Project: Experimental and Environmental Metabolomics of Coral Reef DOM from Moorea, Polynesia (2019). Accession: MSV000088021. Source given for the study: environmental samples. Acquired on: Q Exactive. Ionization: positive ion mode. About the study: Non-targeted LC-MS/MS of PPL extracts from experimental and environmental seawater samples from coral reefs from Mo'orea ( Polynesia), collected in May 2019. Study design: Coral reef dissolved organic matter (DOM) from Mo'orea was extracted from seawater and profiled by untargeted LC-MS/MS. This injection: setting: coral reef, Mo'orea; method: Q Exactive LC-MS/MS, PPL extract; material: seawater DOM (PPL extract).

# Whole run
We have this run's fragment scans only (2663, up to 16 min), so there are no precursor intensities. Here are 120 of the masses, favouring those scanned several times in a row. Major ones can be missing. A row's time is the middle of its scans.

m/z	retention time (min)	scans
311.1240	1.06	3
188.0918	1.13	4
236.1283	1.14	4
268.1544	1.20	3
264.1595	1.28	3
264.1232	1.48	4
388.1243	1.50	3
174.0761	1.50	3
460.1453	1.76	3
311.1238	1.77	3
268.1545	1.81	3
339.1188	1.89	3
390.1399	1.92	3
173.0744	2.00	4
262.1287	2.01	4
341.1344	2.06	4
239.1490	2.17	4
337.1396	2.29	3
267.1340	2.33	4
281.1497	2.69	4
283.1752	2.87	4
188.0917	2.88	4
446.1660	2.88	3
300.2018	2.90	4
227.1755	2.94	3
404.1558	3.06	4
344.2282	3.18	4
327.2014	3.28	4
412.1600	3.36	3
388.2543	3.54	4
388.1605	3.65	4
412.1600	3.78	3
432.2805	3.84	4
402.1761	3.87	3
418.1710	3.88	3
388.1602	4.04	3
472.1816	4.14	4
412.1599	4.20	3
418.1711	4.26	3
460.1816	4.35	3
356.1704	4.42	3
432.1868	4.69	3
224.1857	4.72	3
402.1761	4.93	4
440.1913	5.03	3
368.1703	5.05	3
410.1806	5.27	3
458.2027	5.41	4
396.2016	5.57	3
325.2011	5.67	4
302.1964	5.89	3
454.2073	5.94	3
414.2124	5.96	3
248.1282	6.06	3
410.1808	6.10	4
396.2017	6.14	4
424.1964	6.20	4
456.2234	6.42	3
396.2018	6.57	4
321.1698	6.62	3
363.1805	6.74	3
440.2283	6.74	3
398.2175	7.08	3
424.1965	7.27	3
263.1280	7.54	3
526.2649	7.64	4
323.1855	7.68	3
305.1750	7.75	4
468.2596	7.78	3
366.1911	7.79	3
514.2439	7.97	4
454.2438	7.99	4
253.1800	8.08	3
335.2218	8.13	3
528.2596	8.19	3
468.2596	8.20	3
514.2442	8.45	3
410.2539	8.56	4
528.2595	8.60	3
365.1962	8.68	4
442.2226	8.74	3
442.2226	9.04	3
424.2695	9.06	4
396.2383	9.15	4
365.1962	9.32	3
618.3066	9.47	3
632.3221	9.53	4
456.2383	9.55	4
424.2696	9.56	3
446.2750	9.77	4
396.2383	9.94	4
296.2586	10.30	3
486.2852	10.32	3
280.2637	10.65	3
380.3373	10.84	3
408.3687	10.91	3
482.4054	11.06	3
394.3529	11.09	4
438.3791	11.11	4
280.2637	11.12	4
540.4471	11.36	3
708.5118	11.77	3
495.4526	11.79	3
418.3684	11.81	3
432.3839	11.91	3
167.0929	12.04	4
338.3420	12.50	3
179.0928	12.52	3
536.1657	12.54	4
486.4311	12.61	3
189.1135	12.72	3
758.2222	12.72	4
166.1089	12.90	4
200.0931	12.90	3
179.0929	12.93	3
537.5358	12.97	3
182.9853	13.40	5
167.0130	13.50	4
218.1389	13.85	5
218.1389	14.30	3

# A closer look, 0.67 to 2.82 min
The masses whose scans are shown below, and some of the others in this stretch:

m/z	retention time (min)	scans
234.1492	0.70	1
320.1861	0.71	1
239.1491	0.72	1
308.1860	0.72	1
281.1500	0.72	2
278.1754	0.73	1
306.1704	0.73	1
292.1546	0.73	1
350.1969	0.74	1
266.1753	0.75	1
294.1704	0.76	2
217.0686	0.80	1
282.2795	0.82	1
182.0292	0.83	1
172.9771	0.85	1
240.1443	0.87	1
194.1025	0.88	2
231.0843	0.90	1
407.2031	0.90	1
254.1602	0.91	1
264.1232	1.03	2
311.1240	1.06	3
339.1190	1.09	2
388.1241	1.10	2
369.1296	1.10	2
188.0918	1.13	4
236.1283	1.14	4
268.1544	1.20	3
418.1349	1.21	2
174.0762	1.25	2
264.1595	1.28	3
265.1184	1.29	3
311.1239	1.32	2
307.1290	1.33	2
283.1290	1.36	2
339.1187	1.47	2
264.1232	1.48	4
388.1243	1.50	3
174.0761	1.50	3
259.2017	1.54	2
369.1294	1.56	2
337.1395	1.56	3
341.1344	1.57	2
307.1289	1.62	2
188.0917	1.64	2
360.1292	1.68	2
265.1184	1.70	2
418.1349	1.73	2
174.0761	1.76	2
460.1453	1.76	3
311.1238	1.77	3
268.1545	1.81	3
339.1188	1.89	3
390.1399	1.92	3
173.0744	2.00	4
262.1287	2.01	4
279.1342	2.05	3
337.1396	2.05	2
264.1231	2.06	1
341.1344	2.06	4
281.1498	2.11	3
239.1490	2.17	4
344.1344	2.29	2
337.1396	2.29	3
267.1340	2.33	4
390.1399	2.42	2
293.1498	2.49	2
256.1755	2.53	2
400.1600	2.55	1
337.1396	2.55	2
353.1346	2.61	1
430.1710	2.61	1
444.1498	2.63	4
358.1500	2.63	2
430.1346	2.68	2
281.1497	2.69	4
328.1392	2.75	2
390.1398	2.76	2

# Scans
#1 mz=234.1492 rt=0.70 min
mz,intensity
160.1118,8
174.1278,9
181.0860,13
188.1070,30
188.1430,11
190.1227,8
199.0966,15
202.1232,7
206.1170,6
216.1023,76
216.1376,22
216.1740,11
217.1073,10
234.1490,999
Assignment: Ion formula C14H20NO2+; adduct and structure open.

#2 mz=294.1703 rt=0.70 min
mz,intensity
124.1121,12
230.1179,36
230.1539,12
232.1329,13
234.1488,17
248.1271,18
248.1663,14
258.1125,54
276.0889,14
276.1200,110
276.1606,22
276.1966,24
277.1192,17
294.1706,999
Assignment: Ion formula C16H24NO4+; adduct and structure open. A better scan would help confirm this.

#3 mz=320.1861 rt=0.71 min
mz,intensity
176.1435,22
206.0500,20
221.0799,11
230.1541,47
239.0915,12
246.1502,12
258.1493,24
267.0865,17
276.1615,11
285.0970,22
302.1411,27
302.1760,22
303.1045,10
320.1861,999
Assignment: Tentative composition C18H26NO4+. Estimated probability 0.85.
Annotated peaks: m/z 176.1435 C12H18N+; m/z 230.1541 C15H20NO+ (loss of C3H6O3); m/z 258.1493 C16H20NO2+ (loss of C2H6O2); m/z 302.1760 C18H24NO3+ (loss of H2O); m/z 320.1861 C18H26NO4+ (precursor)

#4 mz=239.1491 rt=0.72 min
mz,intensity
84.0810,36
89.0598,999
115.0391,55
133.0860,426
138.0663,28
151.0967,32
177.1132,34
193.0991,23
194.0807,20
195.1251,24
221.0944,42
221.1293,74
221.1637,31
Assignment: [M+H]+ of C10H22O6, probably pentaethylene glycol, OCCOCCOCCOCCOCCO. Estimated probability 0.83. Likely class: Organooxygen compounds.
Candidates for C10H22O6 [M+H]+, with the chance of each: pentaethylene glycol, OCCOCCOCCOCCOCCO 83%; none of these 17%
Annotated peaks: m/z 89.0598 C4H9O2+ from *CCOCCO; m/z 115.0391 C5H7O3+; m/z 133.0860 C6H13O3+ from *CCOCCOCCO

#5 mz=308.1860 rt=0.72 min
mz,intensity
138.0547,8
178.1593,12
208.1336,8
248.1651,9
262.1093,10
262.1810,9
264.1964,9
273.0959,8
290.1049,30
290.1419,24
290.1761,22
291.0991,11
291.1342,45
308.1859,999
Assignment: Tentative composition C17H26NO4+. A better scan would help confirm this.

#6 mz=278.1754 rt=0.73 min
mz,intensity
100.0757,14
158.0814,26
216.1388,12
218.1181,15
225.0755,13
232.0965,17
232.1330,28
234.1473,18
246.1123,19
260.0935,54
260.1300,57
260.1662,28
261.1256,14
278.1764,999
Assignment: Tentative composition C16H24NO3+.

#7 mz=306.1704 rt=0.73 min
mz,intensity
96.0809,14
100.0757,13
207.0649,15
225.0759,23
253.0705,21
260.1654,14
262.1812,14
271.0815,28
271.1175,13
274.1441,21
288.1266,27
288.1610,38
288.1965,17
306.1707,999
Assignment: Ion formula C17H24NO4+; adduct and structure open.

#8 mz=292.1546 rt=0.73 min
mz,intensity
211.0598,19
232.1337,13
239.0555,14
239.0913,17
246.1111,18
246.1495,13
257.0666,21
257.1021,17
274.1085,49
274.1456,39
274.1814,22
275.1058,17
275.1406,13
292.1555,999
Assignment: Likely formula C16H21NO4 ([M+H]+, ion C16H22NO4+).

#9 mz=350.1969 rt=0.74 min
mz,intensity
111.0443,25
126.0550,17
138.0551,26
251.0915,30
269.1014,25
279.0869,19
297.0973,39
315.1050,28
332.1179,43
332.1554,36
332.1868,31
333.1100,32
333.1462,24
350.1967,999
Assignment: Likely formula C19H27NO5 ([M+H]+, ion C19H28NO5+). A better scan would help confirm this. Estimated probability 0.72.
Annotated peaks: m/z 111.0443 C6H7O2+; m/z 126.0550 C6H8NO2+; m/z 138.0551 C7H8NO2+; m/z 251.0915 C13H15O5+ (loss of C6H13N); m/z 332.1868 C19H26NO4+ (loss of H2O); m/z 350.1967 C19H28NO5+ (precursor)

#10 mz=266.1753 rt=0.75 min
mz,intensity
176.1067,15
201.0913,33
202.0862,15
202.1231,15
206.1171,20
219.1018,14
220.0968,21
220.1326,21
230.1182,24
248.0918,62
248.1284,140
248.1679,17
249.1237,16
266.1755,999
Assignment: Ion formula C15H24NO3+; adduct and structure open. A better scan would help confirm this.

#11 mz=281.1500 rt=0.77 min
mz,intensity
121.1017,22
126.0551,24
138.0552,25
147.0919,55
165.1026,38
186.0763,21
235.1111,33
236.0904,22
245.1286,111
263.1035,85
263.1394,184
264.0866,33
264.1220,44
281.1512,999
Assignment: Ion formula C14H21N2O4+; adduct and structure open. A better scan would help confirm this. Estimated probability 0.93.
Annotated peaks: m/z 121.1017 C9H13+; m/z 126.0551 C6H8NO2+; m/z 138.0552 C7H8NO2+; m/z 147.0919 C9H11N2+; m/z 165.1026 C9H13N2O+; m/z 186.0763 C8H12NO4+ (loss of C6H9N); m/z 245.1286 C14H17N2O2+ (loss of 2 H2O); m/z 263.1394 C14H19N2O3+ (loss of H2O); m/z 281.1512 C14H21N2O4+ (precursor)

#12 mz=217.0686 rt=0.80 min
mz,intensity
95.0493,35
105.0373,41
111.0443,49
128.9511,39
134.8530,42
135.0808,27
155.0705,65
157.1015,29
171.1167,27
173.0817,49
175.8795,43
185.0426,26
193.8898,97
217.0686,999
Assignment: Likely formula C7H14O6 ([M+Na]+, ion C7H14NaO6+).

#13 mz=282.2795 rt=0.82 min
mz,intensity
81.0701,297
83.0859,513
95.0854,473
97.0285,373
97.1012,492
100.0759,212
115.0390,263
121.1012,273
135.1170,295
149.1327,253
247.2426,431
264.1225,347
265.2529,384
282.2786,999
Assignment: A weak lead: FA 18:1 amide, C18H35NO, [M+H]+. Estimated probability 0.59.
Annotated peaks: m/z 81.0701 C6H9+; m/z 83.0859 C6H11+; m/z 95.0854 C7H11+; m/z 97.1012 C7H13+; m/z 100.0759 C5H10NO+; m/z 121.1012 C9H13+; m/z 135.1170 C10H15+; m/z 149.1327 C11H17+; m/z 247.2426 C18H31+ (loss of H2O + NH3); m/z 265.2529 C18H33O+ (loss of NH3); m/z 282.2786 C18H36NO+ (precursor)

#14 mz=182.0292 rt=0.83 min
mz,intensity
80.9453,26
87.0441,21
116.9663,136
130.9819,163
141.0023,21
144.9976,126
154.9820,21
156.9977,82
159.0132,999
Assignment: Reads as inorganic or metal-containing ion. A better scan would help confirm this. Estimated probability 0.78.

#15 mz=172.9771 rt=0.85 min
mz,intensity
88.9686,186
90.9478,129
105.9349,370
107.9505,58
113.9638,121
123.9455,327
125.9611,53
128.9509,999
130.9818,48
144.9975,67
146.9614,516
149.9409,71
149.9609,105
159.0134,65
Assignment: Reads as inorganic or metal-containing ion. Estimated probability 0.80.

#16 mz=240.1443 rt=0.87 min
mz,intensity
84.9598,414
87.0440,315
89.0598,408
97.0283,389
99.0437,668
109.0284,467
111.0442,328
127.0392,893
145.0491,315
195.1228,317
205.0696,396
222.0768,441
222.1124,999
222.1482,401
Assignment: Tentative composition C9H22NO6+. This spectrum alone may not be enough to confirm it. Estimated probability 0.80.
Annotated peaks: m/z 87.0440 C4H7O2+; m/z 89.0598 C4H9O2+; m/z 97.0283 C5H5O2+; m/z 99.0437 C5H7O2+; m/z 109.0284 C6H5O2+; m/z 111.0442 C6H7O2+; m/z 127.0392 C6H7O3+; m/z 145.0491 C6H9O4+; m/z 195.1228 C8H19O5+ (loss of CH3NO)

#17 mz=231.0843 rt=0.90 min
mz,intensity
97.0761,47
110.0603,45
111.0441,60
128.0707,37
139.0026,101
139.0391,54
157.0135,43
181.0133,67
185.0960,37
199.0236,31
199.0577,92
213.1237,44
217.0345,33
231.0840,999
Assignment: Ion formula C8H16NaO6+; adduct and structure open. A better scan would help confirm this.

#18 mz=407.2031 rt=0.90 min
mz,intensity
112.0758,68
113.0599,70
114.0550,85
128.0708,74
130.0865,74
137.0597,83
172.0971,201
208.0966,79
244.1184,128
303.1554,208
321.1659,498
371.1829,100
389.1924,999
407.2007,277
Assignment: Losses from the precursor: H2O to 389.1924. Ranked ion formulas (unconfirmed): C17H31N2O9+ 0.73. The first would be C17H30N2O9 as [M+H]+. If C17H31N2O9+: peaks explained: 389.1924 C17H29N2O8+, 321.1659 C13H25N2O7+, 303.1554 C13H23N2O6+, 244.1184 C11H18NO5+, 208.0966 C11H14NO3+, 172.0971 C8H14NO3+, 137.0597 C8H9O2+, 130.0865 C6H12NO2+, 128.0708 C6H10NO2+, 114.0550 C5H8NO2+, 113.0599 C6H9O2+, 112.0758 C6H10NO+. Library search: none.

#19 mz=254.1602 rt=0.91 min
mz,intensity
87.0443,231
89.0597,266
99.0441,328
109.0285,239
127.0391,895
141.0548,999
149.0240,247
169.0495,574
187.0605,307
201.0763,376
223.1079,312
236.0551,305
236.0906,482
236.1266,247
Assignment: Ion formula C10H24NO6+; adduct and structure open. A better scan would help confirm this. Estimated probability 0.90.
Annotated peaks: m/z 87.0443 C4H7O2+; m/z 89.0597 C4H9O2+; m/z 99.0441 C5H7O2+; m/z 109.0285 C6H5O2+; m/z 127.0391 C6H7O3+; m/z 141.0548 C7H9O3+

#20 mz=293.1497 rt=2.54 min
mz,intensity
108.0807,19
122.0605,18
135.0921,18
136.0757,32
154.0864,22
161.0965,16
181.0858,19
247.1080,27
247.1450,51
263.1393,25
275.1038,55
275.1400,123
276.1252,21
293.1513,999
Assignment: Likely formula C15H20N2O4 ([M+H]+, ion C15H21N2O4+). A better scan would help confirm this. Estimated probability 0.72.
Annotated peaks: m/z 108.0807 C7H10N+; m/z 122.0605 C7H8NO+; m/z 135.0921 C8H11N2+; m/z 136.0757 C8H10NO+; m/z 154.0864 C8H12NO2+; m/z 161.0965 C11H13O+; m/z 181.0858 C10H13O3+; m/z 247.1080 C13H15N2O3+ (loss of C2H6O); m/z 247.1450 C14H19N2O2+ (loss of CH2O2); m/z 263.1393 C14H19N2O3+ (loss of CH2O); m/z 275.1400 C15H19N2O3+ (loss of H2O); m/z 293.1513 C15H21N2O4+ (precursor)

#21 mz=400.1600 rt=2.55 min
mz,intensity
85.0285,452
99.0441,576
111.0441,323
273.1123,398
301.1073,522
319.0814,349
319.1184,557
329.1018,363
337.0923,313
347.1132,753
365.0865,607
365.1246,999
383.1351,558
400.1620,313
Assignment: Likely formula C18H22O9 ([M+NH4]+, ion C18H26NO9+). Estimated probability 0.99.
Annotated peaks: m/z 85.0285 C4H5O2+; m/z 99.0441 C5H7O2+; m/z 111.0441 C6H7O2+; m/z 273.1123 C16H17O4+; m/z 301.1073 C17H17O5+; m/z 319.0814 C16H15O7+; m/z 319.1184 C17H19O6+; m/z 329.1018 C18H17O6+; m/z 337.0923 C16H17O8+; m/z 347.1132 C18H19O7+ (loss of 2 H2O + NH3); m/z 383.1351 C18H23O9+ (loss of NH3); m/z 400.1620 C18H26NO9+ (precursor)

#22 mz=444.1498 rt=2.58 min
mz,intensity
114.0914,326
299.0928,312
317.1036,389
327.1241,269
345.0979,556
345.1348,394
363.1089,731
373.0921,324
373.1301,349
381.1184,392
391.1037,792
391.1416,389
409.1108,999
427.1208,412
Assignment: Ion formula C19H26NO11+; adduct and structure open. Estimated probability 1.00.
Annotated peaks: m/z 345.0979 C18H17O7+; m/z 363.1089 C18H19O8+; m/z 373.0921 C19H17O8+; m/z 381.1184 C18H21O9+ (loss of CH5NO2); m/z 391.1037 C19H19O9+ (loss of 2 H2O + NH3)

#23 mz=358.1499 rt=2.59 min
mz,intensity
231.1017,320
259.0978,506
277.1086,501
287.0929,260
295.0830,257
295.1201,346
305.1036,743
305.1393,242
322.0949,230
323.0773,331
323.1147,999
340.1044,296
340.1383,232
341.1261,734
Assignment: Ion formula C16H24NO8+; adduct and structure open.

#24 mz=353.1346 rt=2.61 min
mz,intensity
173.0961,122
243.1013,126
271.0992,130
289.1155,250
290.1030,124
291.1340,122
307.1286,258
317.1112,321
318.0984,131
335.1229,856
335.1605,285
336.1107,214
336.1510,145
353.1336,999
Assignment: Tentative composition C16H21N2O7+.

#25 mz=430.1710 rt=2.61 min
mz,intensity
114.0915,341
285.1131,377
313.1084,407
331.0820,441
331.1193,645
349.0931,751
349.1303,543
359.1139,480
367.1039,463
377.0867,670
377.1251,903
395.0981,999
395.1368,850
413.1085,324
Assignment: Ion formula C19H28NO10+; adduct and structure open.

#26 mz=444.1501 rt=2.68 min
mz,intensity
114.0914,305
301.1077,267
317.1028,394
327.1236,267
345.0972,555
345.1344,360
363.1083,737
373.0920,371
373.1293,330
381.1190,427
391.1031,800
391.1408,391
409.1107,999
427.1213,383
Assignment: Ion formula C19H26NO11+; adduct and structure open. Estimated probability 1.00.
Annotated peaks: m/z 301.1077 C17H17O5+; m/z 317.1028 C17H17O6+; m/z 345.0972 C18H17O7+; m/z 363.1083 C18H19O8+; m/z 373.0920 C19H17O8+; m/z 381.1190 C18H21O9+ (loss of CH5NO2); m/z 391.1031 C19H19O9+ (loss of 2 H2O + NH3)

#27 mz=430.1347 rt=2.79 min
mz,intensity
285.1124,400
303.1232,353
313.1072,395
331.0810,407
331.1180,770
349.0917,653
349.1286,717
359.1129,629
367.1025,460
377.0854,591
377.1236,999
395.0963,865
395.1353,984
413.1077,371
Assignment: Ion formula C18H24NO11+; adduct and structure open. Estimated probability 0.98.
Annotated peaks: m/z 285.1124 C17H17O4+; m/z 303.1232 C17H19O5+; m/z 331.0810 C17H15O7+; m/z 349.0917 C17H17O8+; m/z 367.1025 C17H19O9+ (loss of CH5NO2); m/z 413.1077 C18H21O11+ (loss of NH3)

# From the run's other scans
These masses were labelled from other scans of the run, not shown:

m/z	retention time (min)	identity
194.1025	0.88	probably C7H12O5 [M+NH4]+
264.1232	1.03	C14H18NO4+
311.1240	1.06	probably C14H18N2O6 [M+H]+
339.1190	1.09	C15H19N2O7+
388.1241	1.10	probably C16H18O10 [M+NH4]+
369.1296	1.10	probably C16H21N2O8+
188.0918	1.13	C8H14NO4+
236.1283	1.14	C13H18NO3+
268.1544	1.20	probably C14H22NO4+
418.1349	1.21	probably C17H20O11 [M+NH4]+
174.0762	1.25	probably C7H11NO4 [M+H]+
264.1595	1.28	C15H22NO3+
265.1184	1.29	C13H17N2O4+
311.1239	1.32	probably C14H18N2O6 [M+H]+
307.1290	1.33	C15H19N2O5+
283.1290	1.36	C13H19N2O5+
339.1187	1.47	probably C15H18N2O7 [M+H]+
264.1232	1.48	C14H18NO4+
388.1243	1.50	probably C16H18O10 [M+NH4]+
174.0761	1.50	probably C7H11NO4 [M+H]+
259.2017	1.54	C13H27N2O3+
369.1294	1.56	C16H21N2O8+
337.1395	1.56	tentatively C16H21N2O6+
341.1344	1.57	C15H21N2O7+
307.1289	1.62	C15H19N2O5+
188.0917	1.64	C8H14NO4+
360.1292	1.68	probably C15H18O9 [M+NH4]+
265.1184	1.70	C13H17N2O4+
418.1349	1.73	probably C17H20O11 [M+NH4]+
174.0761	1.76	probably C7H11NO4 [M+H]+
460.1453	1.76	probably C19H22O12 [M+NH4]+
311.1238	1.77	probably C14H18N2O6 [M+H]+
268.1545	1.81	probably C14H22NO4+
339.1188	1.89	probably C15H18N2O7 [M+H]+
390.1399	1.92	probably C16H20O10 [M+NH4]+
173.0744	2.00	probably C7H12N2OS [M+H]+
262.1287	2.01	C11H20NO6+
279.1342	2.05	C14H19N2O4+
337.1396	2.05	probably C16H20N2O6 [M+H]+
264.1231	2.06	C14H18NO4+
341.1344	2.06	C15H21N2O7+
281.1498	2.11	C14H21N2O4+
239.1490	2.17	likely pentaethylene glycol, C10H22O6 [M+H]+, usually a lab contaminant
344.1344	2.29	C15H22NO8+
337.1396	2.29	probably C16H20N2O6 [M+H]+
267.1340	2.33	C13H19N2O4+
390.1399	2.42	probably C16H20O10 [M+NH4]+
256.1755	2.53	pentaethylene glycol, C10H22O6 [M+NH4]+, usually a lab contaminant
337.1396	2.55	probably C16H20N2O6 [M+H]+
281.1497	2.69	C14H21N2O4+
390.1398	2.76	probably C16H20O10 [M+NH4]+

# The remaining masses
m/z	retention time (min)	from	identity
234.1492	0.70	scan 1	probably C14H20NO2+
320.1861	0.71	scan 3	tentatively C18H26NO4+
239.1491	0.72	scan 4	likely pentaethylene glycol, C10H22O6 [M+H]+, usually a lab contaminant
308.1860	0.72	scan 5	tentatively C17H26NO4+
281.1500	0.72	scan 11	probably C14H21N2O4+
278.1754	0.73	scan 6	tentatively C16H24NO3+
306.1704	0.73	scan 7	probably C17H24NO4+
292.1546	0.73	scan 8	probably C16H21NO4 [M+H]+
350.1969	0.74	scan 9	probably C19H27NO5 [M+H]+
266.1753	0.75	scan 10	probably C15H24NO3+
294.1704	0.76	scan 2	probably C16H24NO4+
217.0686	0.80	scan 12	probably C7H14O6 [M+Na]+
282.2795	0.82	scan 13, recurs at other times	tentatively FA 18:1 amide, C18H35NO [M+H]+, usually a lab contaminant (perhaps background, or a peak's tail)
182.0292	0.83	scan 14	probably an inorganic or metal-containing ion
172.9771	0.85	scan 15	probably an inorganic or metal-containing ion
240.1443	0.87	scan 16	tentatively C9H22NO6+
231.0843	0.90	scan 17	probably C8H16NaO6+
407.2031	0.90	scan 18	unknown
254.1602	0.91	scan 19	probably C10H24NO6+
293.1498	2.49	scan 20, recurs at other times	probably C15H20N2O4 [M+H]+ (perhaps background, or a peak's tail)
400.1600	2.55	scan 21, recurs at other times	probably C18H22O9 [M+NH4]+ (perhaps background, or a peak's tail)
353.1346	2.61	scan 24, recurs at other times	tentatively C16H21N2O7+ (perhaps background, or a peak's tail)
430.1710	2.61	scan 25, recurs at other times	probably C19H28NO10+ (perhaps background, or a peak's tail)
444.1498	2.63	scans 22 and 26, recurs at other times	C19H26NO11+ (perhaps background, or a peak's tail)
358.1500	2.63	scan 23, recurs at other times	probably C16H24NO8+ (perhaps background, or a peak's tail)
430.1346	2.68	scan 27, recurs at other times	C18H24NO11+ (perhaps background, or a peak's tail)
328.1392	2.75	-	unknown